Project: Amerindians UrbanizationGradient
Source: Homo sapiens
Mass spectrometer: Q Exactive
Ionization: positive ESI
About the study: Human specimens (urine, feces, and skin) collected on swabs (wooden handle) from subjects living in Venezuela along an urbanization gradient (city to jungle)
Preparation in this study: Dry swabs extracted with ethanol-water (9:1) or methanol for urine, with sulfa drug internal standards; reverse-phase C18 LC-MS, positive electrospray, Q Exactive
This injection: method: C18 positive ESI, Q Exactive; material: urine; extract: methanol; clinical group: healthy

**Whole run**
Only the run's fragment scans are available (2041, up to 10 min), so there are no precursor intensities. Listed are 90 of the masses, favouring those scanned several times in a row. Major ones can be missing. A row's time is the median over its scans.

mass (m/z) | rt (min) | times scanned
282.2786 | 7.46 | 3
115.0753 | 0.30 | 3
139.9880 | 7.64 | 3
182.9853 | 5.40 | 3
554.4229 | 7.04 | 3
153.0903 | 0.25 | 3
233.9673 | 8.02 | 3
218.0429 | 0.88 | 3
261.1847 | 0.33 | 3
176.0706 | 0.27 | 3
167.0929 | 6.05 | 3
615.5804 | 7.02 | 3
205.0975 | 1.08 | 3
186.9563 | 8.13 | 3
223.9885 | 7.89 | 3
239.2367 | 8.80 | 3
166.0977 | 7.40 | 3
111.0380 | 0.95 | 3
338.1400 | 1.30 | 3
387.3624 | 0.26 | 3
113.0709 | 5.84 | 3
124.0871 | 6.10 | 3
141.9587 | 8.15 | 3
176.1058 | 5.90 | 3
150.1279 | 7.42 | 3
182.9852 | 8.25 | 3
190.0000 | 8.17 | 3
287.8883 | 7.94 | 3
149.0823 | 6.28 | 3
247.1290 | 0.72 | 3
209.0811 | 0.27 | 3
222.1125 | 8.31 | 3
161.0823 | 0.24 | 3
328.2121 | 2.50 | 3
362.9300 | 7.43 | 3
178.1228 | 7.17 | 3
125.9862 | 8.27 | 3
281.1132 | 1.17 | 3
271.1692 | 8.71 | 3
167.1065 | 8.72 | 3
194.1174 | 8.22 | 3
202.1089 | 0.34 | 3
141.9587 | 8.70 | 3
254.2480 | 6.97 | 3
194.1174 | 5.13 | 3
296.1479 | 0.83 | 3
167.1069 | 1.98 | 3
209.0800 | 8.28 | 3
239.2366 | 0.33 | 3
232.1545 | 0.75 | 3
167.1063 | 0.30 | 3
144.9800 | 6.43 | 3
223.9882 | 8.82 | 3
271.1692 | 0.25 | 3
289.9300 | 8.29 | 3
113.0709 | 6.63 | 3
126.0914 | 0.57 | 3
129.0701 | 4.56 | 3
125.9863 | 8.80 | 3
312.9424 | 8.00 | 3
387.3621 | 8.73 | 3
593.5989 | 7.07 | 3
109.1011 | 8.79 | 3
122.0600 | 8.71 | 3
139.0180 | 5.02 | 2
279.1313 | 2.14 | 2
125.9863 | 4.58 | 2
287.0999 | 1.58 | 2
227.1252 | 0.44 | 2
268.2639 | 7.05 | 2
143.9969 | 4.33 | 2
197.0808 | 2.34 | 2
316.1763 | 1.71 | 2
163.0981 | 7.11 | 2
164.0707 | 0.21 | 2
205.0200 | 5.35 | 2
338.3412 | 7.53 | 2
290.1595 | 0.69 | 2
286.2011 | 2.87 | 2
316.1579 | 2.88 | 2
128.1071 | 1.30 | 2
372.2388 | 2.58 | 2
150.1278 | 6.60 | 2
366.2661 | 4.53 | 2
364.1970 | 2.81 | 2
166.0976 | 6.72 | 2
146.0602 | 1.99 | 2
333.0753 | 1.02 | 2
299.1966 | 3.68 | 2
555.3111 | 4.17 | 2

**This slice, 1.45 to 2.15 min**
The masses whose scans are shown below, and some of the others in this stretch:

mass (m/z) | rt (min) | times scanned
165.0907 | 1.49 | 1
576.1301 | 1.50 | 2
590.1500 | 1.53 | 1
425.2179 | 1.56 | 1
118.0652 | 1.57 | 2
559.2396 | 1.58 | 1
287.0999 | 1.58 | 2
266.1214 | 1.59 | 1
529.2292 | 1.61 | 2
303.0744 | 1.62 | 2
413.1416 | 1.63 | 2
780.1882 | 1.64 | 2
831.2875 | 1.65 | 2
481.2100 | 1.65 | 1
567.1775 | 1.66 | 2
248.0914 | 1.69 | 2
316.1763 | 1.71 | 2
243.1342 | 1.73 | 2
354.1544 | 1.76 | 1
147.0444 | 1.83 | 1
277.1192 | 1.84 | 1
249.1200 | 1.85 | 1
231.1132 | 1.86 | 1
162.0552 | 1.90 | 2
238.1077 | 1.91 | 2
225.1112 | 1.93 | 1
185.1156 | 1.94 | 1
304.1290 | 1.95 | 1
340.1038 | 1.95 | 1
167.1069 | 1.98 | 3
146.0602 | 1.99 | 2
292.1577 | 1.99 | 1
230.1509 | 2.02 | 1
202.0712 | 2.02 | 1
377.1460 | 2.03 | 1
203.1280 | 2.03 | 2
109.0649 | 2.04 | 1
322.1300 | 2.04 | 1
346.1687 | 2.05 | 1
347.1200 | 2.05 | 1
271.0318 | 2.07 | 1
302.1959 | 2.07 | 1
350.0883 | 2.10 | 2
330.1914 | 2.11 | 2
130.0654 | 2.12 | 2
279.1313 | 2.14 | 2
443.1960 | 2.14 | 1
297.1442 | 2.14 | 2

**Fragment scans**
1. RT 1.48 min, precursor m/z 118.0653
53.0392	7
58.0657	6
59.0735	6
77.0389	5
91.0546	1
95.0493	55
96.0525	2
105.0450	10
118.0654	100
Best ion formula, uncertain: C8H8N+.

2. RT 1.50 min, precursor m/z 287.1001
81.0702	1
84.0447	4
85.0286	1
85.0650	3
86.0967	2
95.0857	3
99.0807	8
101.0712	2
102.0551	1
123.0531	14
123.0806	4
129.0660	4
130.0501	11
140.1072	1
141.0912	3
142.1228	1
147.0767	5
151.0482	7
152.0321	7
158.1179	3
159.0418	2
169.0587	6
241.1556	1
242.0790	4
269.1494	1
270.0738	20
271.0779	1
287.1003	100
Tentatively Phenylacetylglutamine, NC(=O)CCC(NC(=O)Cc1ccccc1)C(=O)O (C13H16N2O4, [M+Na]+).
Fragment ions: m/z 81.0702 C6H9+; m/z 84.0447 C4H6NO+; m/z 85.0286 C4H5O2+; m/z 85.0650 C5H9O+; m/z 86.0967 C5H12N+; m/z 95.0857 C7H11+; m/z 99.0807 C6H11O+; m/z 101.0712 C4H9N2O+; m/z 102.0551 C4H8NO2+; m/z 123.0531 C4H8N2NaO+; m/z 123.0806 C8H11O+; m/z 129.0660 C5H9N2O2+; m/z 130.0501 C5H8NO3+; m/z 140.1072 C8H14NO+; m/z 141.0912 C8H13O2+; m/z 147.0767 C5H11N2O3+; m/z 151.0482 C5H8N2NaO2+; m/z 152.0321 C5H7NNaO3+; m/z 159.0418 C8H8NaO2+; m/z 169.0587 C5H10N2NaO3+; m/z 242.0790 C12H13NNaO3+; m/z 270.0738 C13H13NNaO4+; m/z 287.1003 C13H16N2NaO4+ precursor
Structure candidates for C13H16N2O4 [M+Na]+, most likely first: 0.65 Phenylacetylglutamine, NC(=O)CCC(NC(=O)Cc1ccccc1)C(=O)O; 0.35 other

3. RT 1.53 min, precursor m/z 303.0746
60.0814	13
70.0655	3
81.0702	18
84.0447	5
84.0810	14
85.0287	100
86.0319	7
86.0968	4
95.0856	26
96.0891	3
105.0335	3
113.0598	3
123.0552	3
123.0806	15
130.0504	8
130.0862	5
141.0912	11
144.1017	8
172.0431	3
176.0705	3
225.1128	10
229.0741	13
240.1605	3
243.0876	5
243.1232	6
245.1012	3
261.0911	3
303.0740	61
Comes out with scan 2, and together they fit one molecule, C13H16N2O4, as [M+Na]+ there and [M+K]+ here. [M+K]+ of C13H16N2O4, probably Phenylacetylglutamine, NC(=O)CCC(NC(=O)Cc1ccccc1)C(=O)O. Another ion of the same compound would help confirm this.
Fragment ions: m/z 60.0814 C3H10N+; m/z 81.0702 C6H9+; m/z 84.0447 C4H6NO+; m/z 84.0810 C5H10N+; m/z 85.0287 C4H5O2+; m/z 86.0968 C5H12N+; m/z 95.0856 C7H11+; m/z 123.0806 C8H11O+; m/z 130.0504 C5H8NO3+; m/z 130.0862 C6H12NO2+; m/z 141.0912 C8H13O2+; m/z 144.1017 C7H14NO2+; m/z 229.0741 C11H14KN2O+; m/z 303.0740 C13H16KN2O4+ precursor

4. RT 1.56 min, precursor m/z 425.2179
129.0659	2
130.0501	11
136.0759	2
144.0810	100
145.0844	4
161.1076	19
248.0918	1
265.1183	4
Best ion formula, uncertain: C20H34NaO8+. This scan alone may not settle the call. Some main peaks are unassigned, so the spectrum may be mixed.

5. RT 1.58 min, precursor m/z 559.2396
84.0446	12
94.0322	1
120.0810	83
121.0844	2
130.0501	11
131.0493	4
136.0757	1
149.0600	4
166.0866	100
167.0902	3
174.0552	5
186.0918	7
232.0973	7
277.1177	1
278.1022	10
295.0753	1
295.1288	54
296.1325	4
By mass alone: 130.0501 C5H8NO3+, 120.0810 C8H10N+, 84.0446 C4H6NO+. Formula: undetermined. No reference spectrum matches.

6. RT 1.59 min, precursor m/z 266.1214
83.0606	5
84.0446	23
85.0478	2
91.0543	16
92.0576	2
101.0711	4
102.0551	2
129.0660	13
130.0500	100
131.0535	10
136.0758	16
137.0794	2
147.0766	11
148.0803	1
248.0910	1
[M+H]+ of C13H16N2O4, probably Phenylacetylglutamine, NC(=O)CCC(NC(=O)Cc1ccccc1)C(=O)O. The selected precursor is its M+1 isotope peak.

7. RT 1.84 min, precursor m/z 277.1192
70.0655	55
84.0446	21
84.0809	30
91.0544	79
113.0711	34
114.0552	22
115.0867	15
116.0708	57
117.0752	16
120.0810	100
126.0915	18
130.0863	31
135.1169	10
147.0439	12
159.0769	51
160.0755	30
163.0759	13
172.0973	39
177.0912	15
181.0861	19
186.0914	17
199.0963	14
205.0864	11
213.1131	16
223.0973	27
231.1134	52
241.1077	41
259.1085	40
Composition C14H17N2O4+; not identified further. This scan alone may not settle the call.
Fragment ions: m/z 70.0655 C4H8N+; m/z 84.0446 C4H6NO+; m/z 84.0809 C5H10N+; m/z 91.0544 C7H7+; m/z 113.0711 C5H9N2O+; m/z 114.0552 C5H8NO2+; m/z 115.0867 C5H11N2O+; m/z 116.0708 C5H10NO2+; m/z 120.0810 C8H10N+; m/z 126.0915 C7H12NO+; m/z 130.0863 C6H12NO2+; m/z 135.1169 C10H15+; m/z 147.0439 C9H7O2+; m/z 159.0769 C6H11N2O3+; m/z 160.0755 C10H10NO+; m/z 163.0759 C10H11O2+; m/z 172.0973 C8H14NO3+; m/z 177.0912 C11H13O2+; m/z 181.0861 C10H13O3+; m/z 186.0914 C12H12NO+; m/z 199.0963 C10H15O4+; m/z 205.0864 C12H13O3+; m/z 223.0973 C12H15O4+; m/z 231.1134 C13H15N2O2+; m/z 259.1085 C14H15N2O3+

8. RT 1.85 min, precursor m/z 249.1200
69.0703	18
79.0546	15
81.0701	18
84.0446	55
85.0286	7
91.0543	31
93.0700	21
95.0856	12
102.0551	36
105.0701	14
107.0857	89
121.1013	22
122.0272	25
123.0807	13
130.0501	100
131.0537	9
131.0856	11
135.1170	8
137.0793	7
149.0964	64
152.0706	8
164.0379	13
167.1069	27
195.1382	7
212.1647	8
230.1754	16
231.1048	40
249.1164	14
By mass alone: 130.0501 C5H8NO3+, 121.1013 C9H13+, 107.0857 C8H11+, 105.0701 C8H9+, 102.0551 C4H8NO2+, 95.0856 C7H11+, 93.0700 C7H9+, 91.0543 C7H7+, 85.0286 C4H5O2+, 84.0446 C4H6NO+, 81.0701 C6H9+, 79.0546 C6H7+, 69.0703 C5H9+. Formula: undetermined. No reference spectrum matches.

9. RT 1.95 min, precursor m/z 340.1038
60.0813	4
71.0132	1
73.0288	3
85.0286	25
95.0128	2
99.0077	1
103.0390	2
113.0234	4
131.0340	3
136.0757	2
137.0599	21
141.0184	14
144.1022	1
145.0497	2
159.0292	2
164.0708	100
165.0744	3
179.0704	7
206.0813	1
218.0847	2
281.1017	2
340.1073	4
Likely formula C15H17NO8 ([M+H]+, ion C15H18NO8+).
Fragment ions: m/z 60.0813 C3H10N+; m/z 85.0286 C4H5O2+; m/z 113.0234 C5H5O3+; m/z 137.0599 C8H9O2+; m/z 141.0184 C6H5O4+; m/z 164.0708 C9H10NO2+; m/z 179.0704 C10H11O3+
Structure candidates for C15H17NO8 [M+H]+, most likely first: 0.05 C=CC(=O)Nc1ccc(OC2OC(C(=O)O)C(O)C(O)C2O)cc1; 0.05 6-Hydroxy-5-methoxyindole glucuronide, COc1cc2cc[nH]c2cc1OC1OC(C(=O)O)C(O)C(O)C1O; 0.04 5-Hydroxy-6-methoxyindole glucuronide, COc1cc2[nH]ccc2cc1OC1OC(C(=O)O)C(O)C(O)C1O; 0.86 other

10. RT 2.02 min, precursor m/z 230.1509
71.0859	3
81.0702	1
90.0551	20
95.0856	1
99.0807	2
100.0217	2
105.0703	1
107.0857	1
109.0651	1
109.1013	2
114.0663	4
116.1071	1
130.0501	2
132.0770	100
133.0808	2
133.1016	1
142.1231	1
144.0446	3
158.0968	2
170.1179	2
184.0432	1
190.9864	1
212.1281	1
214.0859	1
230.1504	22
Likely formula C10H19N3O3 ([M+H]+, ion C10H20N3O3+).
Fragment ions: m/z 90.0551 C3H8NO2+; m/z 132.0770 C4H10N3O2+; m/z 230.1504 C10H20N3O3+ precursor

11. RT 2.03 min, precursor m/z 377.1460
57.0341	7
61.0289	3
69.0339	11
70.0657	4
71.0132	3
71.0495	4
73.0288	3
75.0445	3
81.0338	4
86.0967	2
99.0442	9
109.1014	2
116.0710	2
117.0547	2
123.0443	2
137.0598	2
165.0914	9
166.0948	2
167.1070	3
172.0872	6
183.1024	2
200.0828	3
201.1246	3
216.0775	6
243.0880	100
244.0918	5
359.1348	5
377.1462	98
Putatively Riboflavin (C17H20N4O6, [M+H]+): Cc1cc2nc3c(O)nc(=O)nc-3n(CC(O)C(O)C(O)CO)c2cc1C.
Fragment ions: m/z 57.0341 C3H5O+; m/z 61.0289 C2H5O2+; m/z 69.0339 C4H5O+; m/z 71.0132 C3H3O2+; m/z 71.0495 C4H7O+; m/z 73.0288 C3H5O2+; m/z 75.0445 C3H7O2+; m/z 81.0338 C5H5O+; m/z 99.0442 C5H7O2+; m/z 117.0547 C5H9O3+; m/z 172.0872 C10H10N3+; m/z 200.0828 C11H10N3O+; m/z 216.0775 C11H10N3O2+; m/z 359.1348 C17H19N4O5+; m/z 377.1462 C17H21N4O6+ precursor

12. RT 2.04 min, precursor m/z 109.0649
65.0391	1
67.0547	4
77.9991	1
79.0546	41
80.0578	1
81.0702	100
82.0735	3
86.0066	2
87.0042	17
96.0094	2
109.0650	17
Composition C7H9O+; not identified further.
Fragment ions: m/z 79.0546 C6H7+; m/z 81.0702 C6H9+; m/z 109.0650 C7H9O+ precursor

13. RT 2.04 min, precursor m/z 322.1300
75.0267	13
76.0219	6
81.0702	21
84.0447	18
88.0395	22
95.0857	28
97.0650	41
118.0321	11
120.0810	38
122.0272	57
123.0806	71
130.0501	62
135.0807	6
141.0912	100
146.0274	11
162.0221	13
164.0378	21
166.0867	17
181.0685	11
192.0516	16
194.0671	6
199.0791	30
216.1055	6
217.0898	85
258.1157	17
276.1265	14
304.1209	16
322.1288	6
Likely formula C13H23NO6S ([M+H]+, ion C13H24NO6S+).
Fragment ions: m/z 75.0267 C3H7S+; m/z 76.0219 C2H6NS+; m/z 81.0702 C6H9+; m/z 84.0447 C4H6NO+; m/z 88.0395 C3H6NO2+; m/z 95.0857 C7H11+; m/z 97.0650 C6H9O+; m/z 118.0321 C4H8NOS+; m/z 120.0810 C8H10N+; m/z 122.0272 C3H8NO2S+; m/z 123.0806 C8H11O+; m/z 130.0501 C5H8NO3+; m/z 135.0807 C9H11O+; m/z 141.0912 C8H13O2+; m/z 146.0274 C5H8NO2S+; m/z 162.0221 C5H8NO3S+; m/z 164.0378 C5H10NO3S+; m/z 166.0867 C9H12NO2+; m/z 181.0685 C10H13OS+; m/z 192.0516 C6H10NO6+; m/z 194.0671 C6H12NO6+; m/z 199.0791 C10H15O2S+; m/z 216.1055 C10H18NO2S+; m/z 217.0898 C10H17O3S+; m/z 258.1157 C12H20NO3S+; m/z 276.1265 C12H22NO4S+; m/z 304.1209 C13H22NO5S+; m/z 322.1288 C13H24NO6S+ precursor

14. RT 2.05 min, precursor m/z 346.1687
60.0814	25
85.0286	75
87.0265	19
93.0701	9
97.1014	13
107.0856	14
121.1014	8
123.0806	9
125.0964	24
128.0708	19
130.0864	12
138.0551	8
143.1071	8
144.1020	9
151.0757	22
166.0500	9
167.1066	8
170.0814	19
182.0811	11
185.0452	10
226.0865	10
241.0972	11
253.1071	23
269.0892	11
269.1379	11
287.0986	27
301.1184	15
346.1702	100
By mass alone: 143.1071 C8H15O2+, 125.0964 C8H13O+, 121.1014 C9H13+, 107.0856 C8H11+, 97.1014 C7H13+, 93.0701 C7H9+, 85.0286 C4H5O2+, 60.0814 C3H10N+. Formula: undetermined. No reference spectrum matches.

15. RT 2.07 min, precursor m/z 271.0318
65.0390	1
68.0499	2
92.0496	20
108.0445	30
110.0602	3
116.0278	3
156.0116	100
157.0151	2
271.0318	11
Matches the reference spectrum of sulfamethizole. Formula C9H10N4O2S2, ion [M+H]+, structure Cc1nnc(NS(=O)(=O)c2ccc(N)cc2)s1.
Fragment ions: m/z 92.0496 C6H6N+; m/z 108.0445 C6H6NO+; m/z 110.0602 C6H8NO+; m/z 116.0278 C3H6N3S+; m/z 156.0116 C6H6NO2S+; m/z 271.0318 C9H11N4O2S2+ precursor

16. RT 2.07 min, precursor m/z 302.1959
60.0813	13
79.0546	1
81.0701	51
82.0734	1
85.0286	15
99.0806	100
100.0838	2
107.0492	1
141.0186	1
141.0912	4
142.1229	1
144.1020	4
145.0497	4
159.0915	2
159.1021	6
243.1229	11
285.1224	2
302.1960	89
Likely formula C15H27NO5 ([M+H]+, ion C15H28NO5+).
Fragment ions: m/z 60.0813 C3H10N+; m/z 81.0701 C6H9+; m/z 85.0286 C4H5O2+; m/z 99.0806 C6H11O+; m/z 145.0497 C6H9O4+; m/z 159.1021 C8H15O3+; m/z 243.1229 C12H19O5+; m/z 302.1960 C15H28NO5+ precursor
Structure candidates for C15H27NO5 [M+H]+, most likely first: 0.12 CC1CCCC(CC(=O)OC(CC(=O)[O-])C[N+](C)(C)C)O1 (in silico); 0.03 CCC1CCC(CC(=O)OC(CC(=O)[O-])C[N+](C)(C)C)O1 (in silico); 0.85 other

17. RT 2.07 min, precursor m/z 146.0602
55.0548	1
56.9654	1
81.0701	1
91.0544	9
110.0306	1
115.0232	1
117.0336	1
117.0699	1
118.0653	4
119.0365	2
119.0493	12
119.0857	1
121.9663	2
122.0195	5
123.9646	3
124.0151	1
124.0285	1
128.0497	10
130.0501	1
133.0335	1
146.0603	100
Composition C9H8NO+; not identified further.
Fragment ions: m/z 91.0544 C7H7+; m/z 117.0336 C8H5O+; m/z 118.0653 C8H8N+; m/z 119.0365 C7H5NO+•; m/z 119.0493 C8H7O+; m/z 128.0497 C9H6N+; m/z 146.0603 C9H8NO+ precursor

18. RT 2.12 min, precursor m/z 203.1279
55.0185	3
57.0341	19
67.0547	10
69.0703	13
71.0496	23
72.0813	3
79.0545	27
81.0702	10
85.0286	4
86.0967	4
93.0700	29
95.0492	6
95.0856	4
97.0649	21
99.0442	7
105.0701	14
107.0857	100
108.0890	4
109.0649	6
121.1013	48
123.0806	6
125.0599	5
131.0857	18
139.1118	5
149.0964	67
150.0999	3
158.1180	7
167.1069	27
Likely formula C10H18O4 ([M+H]+, ion C10H19O4+).
Fragment ions: m/z 57.0341 C3H5O+; m/z 67.0547 C5H7+; m/z 69.0703 C5H9+; m/z 71.0496 C4H7O+; m/z 79.0545 C6H7+; m/z 81.0702 C6H9+; m/z 85.0286 C4H5O2+; m/z 93.0700 C7H9+; m/z 95.0492 C6H7O+; m/z 97.0649 C6H9O+; m/z 99.0442 C5H7O2+; m/z 105.0701 C8H9+; m/z 107.0857 C8H11+; m/z 109.0649 C7H9O+; m/z 121.1013 C9H13+; m/z 123.0806 C8H11O+; m/z 125.0599 C7H9O2+; m/z 131.0857 C10H11+; m/z 139.1118 C9H15O+; m/z 149.0964 C10H13O+; m/z 167.1069 C10H15O2+

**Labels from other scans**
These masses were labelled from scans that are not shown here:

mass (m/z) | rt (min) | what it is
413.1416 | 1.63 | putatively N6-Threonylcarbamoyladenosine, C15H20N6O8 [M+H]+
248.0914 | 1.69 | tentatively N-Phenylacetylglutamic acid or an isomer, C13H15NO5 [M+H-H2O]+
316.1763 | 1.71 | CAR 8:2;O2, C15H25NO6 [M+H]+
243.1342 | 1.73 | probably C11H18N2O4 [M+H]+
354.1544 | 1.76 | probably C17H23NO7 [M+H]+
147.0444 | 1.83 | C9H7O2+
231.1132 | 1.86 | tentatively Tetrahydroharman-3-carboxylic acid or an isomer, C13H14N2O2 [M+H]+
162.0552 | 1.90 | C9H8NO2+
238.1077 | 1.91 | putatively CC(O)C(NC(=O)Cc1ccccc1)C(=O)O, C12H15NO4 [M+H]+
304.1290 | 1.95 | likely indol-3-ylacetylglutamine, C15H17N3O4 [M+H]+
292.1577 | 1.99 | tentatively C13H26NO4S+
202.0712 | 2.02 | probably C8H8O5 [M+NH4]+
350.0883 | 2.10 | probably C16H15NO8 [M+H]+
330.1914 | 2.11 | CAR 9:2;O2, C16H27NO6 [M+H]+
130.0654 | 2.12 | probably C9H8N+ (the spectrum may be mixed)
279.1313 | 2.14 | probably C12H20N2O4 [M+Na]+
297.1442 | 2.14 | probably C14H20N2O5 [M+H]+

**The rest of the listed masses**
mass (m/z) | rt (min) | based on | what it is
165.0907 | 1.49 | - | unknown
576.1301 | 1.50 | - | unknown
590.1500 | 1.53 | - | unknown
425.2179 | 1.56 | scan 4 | tentatively C20H34NaO8+ (the spectrum may be mixed)
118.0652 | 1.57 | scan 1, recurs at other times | tentatively C8H8N+ (perhaps background, or a peak's tail)
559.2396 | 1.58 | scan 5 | unknown
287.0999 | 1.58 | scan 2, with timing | probably [M+Na]+ of the molecule that gives 303.0744 (likely Phenylacetylglutamine)
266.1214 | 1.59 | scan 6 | perhaps an isotope peak of C13H17N2O4+
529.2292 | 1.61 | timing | probably [2M+H]+ of the molecule that gives 303.0744 (likely Phenylacetylglutamine)
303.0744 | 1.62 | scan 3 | likely Phenylacetylglutamine, C13H16N2O4 [M+K]+
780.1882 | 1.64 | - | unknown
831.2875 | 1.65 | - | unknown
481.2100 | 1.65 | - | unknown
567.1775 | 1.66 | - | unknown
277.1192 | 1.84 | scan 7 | probably C14H17N2O4+
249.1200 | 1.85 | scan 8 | unknown
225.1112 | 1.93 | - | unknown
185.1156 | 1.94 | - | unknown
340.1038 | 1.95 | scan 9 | probably C15H17NO8 [M+H]+
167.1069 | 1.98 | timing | probably [M+H-2H2O]+ of the molecule that gives 203.1280 (C10H18O4)
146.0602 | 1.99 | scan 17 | C9H8NO+
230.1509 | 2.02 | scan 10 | probably C10H19N3O3 [M+H]+
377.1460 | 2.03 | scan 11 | putatively Riboflavin, C17H20N4O6 [M+H]+
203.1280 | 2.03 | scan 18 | probably C10H18O4 [M+H]+
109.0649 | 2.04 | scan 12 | C7H9O+
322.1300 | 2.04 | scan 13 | probably C13H23NO6S [M+H]+
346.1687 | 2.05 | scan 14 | unknown
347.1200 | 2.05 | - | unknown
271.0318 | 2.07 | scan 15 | putatively sulfamethizole, C9H10N4O2S2 [M+H]+, often an added standard
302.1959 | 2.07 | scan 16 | probably C15H27NO5 [M+H]+
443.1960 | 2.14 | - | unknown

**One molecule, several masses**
- At 1.62 min, 3 masses probably come from one molecule, likely Phenylacetylglutamine (C13H16N2O4): 303.0744 [M+K]+, 287.0999 [M+Na]+ and 529.2292 [2M+H]+.
- At 2.03 min, 2 masses probably come from one molecule, C10H18O4: 203.1280 [M+H]+ and 167.1069 [M+H-2H2O]+.